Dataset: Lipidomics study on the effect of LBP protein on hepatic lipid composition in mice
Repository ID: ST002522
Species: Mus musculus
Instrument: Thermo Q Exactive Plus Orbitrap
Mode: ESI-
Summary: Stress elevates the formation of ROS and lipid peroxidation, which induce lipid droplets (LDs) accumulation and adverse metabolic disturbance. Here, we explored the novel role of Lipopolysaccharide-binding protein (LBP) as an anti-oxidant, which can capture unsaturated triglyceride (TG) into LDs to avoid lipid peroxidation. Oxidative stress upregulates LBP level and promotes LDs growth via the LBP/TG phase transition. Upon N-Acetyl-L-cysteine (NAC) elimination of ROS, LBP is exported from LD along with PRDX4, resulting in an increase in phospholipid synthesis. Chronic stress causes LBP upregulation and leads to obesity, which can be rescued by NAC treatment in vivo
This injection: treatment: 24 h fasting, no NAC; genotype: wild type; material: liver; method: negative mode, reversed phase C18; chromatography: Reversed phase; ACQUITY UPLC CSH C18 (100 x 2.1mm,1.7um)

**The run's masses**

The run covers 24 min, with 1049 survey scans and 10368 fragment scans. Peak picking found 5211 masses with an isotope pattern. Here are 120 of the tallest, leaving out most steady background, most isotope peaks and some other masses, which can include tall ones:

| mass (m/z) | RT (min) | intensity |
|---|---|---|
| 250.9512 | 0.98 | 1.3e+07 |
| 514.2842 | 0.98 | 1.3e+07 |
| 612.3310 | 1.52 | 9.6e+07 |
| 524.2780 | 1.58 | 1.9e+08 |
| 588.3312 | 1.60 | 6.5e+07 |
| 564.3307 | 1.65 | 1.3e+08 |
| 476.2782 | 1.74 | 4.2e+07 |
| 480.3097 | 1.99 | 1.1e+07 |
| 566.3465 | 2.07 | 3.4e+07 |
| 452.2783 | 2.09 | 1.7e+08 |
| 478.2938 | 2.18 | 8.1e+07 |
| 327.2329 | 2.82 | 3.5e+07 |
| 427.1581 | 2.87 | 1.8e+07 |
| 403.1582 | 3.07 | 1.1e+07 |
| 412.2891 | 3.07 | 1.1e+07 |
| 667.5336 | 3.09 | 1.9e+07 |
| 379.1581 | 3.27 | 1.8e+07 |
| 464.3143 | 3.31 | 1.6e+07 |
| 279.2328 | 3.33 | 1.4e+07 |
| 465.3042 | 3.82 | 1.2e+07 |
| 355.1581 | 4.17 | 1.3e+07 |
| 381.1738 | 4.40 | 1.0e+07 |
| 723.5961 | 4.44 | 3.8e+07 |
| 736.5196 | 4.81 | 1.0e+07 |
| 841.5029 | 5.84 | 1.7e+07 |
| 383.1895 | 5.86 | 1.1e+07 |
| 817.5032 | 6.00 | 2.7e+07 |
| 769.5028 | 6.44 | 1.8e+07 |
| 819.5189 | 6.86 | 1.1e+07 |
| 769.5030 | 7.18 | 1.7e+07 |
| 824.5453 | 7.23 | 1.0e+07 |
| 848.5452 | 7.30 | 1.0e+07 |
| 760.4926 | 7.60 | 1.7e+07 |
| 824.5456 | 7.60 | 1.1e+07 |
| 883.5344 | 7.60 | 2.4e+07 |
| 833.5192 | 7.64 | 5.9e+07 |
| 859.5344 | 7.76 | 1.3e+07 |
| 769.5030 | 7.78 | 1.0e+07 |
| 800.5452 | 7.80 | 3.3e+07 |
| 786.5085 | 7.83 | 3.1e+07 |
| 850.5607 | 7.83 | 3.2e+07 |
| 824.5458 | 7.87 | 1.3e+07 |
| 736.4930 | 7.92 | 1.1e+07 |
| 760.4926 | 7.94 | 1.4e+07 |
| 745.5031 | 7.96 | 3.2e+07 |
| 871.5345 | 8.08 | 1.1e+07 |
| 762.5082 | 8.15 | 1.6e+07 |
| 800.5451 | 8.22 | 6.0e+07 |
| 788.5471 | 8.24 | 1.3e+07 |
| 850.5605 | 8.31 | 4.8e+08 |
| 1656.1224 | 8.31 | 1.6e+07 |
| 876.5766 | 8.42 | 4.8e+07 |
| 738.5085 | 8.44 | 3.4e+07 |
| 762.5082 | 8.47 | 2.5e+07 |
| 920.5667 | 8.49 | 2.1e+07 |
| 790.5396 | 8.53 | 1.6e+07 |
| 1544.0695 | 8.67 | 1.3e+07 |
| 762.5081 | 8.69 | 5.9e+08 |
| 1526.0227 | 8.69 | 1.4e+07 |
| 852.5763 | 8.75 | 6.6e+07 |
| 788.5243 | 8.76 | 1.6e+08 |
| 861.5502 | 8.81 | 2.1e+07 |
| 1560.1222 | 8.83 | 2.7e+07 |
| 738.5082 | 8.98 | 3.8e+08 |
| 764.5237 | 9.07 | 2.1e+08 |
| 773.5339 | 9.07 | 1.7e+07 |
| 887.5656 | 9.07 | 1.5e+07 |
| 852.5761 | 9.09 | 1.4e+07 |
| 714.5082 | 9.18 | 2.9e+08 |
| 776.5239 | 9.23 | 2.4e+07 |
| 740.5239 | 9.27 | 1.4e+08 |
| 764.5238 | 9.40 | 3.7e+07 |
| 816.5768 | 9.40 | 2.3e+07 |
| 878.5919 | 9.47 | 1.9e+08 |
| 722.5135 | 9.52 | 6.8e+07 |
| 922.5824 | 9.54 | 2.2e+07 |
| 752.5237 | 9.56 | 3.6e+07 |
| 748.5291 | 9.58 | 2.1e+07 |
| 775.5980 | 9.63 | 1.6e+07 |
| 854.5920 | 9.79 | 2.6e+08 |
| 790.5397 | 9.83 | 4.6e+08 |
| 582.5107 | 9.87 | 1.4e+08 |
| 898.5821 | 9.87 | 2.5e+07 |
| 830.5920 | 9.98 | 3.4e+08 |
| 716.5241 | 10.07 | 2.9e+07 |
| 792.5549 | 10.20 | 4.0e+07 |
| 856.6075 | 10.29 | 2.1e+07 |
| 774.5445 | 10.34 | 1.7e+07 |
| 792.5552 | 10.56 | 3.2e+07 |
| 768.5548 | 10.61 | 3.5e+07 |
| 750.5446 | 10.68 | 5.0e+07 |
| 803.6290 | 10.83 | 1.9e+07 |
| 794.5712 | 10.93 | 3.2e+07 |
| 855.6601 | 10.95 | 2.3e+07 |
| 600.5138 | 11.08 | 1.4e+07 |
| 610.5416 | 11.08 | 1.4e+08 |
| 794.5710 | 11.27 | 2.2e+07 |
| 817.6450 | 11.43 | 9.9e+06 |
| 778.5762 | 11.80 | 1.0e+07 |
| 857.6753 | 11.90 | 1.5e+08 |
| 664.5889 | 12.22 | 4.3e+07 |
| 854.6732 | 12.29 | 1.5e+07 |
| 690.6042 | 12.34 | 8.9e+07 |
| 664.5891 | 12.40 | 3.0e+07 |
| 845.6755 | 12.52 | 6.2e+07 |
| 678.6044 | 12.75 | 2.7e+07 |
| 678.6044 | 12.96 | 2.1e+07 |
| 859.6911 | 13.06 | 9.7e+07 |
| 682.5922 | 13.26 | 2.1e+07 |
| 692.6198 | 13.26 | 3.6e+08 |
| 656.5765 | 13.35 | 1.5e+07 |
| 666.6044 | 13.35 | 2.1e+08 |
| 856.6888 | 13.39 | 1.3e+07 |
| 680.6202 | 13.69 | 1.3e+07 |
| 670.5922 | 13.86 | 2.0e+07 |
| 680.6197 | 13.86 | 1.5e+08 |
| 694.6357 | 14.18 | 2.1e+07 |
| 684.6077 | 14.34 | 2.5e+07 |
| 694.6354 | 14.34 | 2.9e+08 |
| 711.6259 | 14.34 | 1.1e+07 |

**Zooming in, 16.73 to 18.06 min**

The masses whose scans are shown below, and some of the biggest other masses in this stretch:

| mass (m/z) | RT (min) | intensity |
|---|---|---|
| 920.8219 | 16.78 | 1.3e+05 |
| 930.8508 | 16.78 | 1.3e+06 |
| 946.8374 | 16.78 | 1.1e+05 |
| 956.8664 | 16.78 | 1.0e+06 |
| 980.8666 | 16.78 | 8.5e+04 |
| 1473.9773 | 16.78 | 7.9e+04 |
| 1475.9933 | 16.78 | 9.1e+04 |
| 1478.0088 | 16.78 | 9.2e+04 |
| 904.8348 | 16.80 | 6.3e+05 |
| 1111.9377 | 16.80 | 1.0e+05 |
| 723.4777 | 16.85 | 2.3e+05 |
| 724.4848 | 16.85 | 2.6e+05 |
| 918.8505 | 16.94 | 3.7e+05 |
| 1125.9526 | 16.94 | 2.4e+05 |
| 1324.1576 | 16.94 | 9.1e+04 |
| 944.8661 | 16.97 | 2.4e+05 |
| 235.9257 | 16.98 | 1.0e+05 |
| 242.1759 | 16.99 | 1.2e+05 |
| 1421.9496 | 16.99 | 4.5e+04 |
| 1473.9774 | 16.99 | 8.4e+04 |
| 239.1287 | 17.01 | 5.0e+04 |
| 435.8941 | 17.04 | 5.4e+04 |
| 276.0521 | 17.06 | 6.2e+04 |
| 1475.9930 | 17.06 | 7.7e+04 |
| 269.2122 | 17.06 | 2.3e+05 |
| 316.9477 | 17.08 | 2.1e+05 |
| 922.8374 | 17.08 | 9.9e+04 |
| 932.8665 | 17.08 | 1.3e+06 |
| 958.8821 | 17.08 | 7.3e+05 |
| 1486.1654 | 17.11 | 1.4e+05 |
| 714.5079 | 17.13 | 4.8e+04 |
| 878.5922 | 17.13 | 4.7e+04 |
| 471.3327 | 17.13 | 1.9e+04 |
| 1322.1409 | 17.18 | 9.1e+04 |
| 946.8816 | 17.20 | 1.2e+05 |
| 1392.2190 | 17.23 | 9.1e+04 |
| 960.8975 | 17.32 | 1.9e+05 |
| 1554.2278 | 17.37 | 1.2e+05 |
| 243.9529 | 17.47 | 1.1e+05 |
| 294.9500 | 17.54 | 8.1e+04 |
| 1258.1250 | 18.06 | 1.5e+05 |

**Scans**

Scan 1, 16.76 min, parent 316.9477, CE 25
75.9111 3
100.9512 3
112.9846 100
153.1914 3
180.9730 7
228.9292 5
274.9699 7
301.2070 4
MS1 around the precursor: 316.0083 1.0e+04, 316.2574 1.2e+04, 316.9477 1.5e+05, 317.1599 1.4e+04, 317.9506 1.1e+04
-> Reads as inorganic or metal-containing ion. A better scan would help confirm this. Confidence 0.78.

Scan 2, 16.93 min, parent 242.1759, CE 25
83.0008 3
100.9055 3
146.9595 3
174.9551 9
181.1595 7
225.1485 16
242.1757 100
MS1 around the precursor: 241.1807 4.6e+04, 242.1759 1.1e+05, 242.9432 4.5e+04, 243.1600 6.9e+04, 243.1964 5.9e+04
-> Ion C13H24NO3-, likely [M-H]- of C13H25NO3; structure open. Confidence 0.93. Likely class: Fatty Acyls.
Annotated peaks:
- 83.0008 = C3HNO2-•
- 181.1595 = C12H21O- (CH3NO2 lost)
- 225.1485 = C13H21O3- (NH3 lost)
- 242.1757 = C13H24NO3- (precursor)
Candidates for C13H25NO3 [M-H]-, with the chance of each:
- 13-amino-13-oxotridecanoic acid, NC(=O)CCCCCCCCCCCC(=O)O (in silico) (0.18)
- not listed (0.82)

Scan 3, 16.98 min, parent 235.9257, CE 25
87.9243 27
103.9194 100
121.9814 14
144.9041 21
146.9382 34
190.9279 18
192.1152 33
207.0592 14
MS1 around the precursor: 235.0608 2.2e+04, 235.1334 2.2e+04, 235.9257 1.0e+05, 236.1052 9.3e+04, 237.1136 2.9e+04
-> Reads as inorganic or metal-containing ion. Confidence 0.80. The spectrum may be mixed.

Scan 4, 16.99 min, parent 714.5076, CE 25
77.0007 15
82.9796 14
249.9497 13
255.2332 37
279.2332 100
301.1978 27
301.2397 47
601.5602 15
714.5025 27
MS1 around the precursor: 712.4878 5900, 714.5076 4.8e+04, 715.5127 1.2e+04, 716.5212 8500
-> Ion C39H73NO8P-, likely [M-H]- of C39H74NO8P; structure open. Confidence 0.93. Likely class: Glycerophospholipids.
Annotated peaks:
- 255.2332 = C16H31O2-
- 279.2332 = C18H31O2-
- 714.5025 = C39H73NO8P- (precursor)

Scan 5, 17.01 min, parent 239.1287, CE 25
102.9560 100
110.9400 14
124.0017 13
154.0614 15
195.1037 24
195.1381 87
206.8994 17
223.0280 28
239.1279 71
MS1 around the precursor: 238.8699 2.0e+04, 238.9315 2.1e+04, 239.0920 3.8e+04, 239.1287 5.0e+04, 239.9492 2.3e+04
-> Tentative composition C13H19O4-. Another ion of the same compound would help confirm this. The spectrum may be mixed.

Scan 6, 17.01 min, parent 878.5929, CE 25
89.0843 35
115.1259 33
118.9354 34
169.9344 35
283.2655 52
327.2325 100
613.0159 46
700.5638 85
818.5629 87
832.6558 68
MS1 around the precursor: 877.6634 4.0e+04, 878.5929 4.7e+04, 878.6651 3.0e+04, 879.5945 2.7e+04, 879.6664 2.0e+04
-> Probably PC 40:6, C48H84NO8P, as [M+HCOO]-.

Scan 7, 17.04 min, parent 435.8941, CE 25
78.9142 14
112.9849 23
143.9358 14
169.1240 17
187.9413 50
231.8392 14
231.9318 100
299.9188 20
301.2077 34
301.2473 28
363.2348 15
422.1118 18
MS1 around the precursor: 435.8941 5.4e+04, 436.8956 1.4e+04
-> Reads as inorganic or metal-containing ion. Confidence 0.80.

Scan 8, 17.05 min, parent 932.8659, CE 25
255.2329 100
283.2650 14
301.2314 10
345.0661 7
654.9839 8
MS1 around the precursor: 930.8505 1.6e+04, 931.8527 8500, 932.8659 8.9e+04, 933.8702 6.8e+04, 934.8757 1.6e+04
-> Tentative composition C59H114NO6-. Confidence 0.77. Likely class: Fatty Acyls.
Annotated peaks:
- 255.2329 = C16H31O2-
- 283.2650 = C18H35O2-

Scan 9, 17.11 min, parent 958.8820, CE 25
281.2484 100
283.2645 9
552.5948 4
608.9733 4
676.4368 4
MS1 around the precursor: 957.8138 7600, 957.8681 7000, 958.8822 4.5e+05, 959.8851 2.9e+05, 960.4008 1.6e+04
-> Tentative composition C61H116NO6-. A better scan would help confirm this. Confidence 0.70.
Annotated peaks:
- 281.2484 = C18H33O2-
- 283.2645 = C18H35O2-

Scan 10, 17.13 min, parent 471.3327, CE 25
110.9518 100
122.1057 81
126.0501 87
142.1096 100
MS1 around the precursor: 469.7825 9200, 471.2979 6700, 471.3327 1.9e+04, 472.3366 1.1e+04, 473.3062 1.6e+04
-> Ion formula C26H47O7-; adduct and structure open. A better scan would help confirm this. Some main peaks are unassigned, so the spectrum may be mixed.

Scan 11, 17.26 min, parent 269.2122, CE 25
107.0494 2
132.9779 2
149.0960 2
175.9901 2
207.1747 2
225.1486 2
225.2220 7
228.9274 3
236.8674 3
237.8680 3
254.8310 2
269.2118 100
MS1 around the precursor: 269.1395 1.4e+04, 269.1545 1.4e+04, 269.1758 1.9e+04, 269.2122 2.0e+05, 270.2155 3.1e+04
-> Tentative composition C16H29O3-.

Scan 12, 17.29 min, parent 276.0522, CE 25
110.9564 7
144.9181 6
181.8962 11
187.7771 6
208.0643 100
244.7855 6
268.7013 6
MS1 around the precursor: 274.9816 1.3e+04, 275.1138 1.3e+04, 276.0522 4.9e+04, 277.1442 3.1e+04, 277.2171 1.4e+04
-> Reads as inorganic or metal-containing ion. Confidence 0.65.

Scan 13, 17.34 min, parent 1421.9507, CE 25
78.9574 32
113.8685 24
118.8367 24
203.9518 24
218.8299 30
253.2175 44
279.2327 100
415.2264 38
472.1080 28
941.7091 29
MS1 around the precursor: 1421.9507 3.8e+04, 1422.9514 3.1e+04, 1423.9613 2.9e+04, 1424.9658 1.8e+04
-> Ion C79H139O17P2-, likely [M-H]- of C79H140O17P2; structure open. Confidence 0.72. Likely class: Glycerophospholipids.
Annotated peaks:
- 253.2175 = C16H29O2-
- 279.2327 = C18H31O2-
- 415.2264 = C28H31O3-
- 941.7091 = C57H97O10-

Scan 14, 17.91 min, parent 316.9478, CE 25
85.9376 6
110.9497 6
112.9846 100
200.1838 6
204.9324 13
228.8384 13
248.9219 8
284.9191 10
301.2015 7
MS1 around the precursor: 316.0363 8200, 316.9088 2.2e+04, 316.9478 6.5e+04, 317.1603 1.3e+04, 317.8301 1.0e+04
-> Reads as inorganic or metal-containing ion. Confidence 0.65.

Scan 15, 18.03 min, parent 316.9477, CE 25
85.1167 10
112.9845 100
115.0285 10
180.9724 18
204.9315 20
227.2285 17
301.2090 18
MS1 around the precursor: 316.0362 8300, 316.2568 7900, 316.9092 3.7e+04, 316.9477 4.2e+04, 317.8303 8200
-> Reads as inorganic or metal-containing ion. A better scan would help confirm this. Confidence 0.78. The spectrum may be mixed.

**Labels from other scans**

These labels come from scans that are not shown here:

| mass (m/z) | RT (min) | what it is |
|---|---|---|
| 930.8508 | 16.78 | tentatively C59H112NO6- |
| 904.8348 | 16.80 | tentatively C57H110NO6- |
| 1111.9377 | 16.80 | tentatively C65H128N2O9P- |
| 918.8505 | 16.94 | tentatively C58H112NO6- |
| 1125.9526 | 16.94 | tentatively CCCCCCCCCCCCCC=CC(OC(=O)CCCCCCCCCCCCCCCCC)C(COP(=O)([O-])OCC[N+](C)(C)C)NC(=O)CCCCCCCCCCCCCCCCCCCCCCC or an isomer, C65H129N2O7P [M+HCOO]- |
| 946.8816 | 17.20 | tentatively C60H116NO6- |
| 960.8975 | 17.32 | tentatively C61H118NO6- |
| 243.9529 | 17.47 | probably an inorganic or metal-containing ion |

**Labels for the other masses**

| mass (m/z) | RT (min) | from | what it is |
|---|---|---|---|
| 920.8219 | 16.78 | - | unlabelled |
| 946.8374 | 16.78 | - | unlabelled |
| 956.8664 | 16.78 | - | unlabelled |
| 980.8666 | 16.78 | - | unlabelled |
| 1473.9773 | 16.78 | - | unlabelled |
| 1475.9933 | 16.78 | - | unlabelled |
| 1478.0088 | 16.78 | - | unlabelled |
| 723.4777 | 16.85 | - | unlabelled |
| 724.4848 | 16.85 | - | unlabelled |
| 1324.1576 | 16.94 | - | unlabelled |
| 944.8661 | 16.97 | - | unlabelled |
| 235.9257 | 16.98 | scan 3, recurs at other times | probably an inorganic or metal-containing ion (perhaps background, or a peak's tail) |
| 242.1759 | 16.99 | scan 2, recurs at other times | probably C13H25NO3 [M-H]- (perhaps background, or a peak's tail) |
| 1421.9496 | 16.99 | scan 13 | probably C79H140O17P2 [M-H]- |
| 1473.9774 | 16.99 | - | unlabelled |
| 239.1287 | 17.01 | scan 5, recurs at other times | tentatively C13H19O4- (the spectrum may be mixed) (perhaps background, or a peak's tail) |
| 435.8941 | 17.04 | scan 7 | probably an inorganic or metal-containing ion |
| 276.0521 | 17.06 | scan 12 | probably an inorganic or metal-containing ion |
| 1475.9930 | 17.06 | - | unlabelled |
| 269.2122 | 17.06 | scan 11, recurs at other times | tentatively C16H29O3- (perhaps background, or a peak's tail) |
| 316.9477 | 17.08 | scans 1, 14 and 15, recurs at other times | probably an inorganic or metal-containing ion (perhaps background, or a peak's tail) |
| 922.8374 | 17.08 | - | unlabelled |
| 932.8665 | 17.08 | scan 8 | tentatively C59H114NO6- |
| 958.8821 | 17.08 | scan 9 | tentatively C61H116NO6- |
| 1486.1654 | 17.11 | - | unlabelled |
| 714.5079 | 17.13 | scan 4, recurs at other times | probably C39H74NO8P [M-H]- (perhaps background, or a peak's tail) |
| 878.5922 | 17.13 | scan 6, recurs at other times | likely PC 40:6, C48H84NO8P [M+HCOO]- (perhaps background, or a peak's tail) |
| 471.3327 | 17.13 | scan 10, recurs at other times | probably C26H47O7- (the spectrum may be mixed) (perhaps background, or a peak's tail) |
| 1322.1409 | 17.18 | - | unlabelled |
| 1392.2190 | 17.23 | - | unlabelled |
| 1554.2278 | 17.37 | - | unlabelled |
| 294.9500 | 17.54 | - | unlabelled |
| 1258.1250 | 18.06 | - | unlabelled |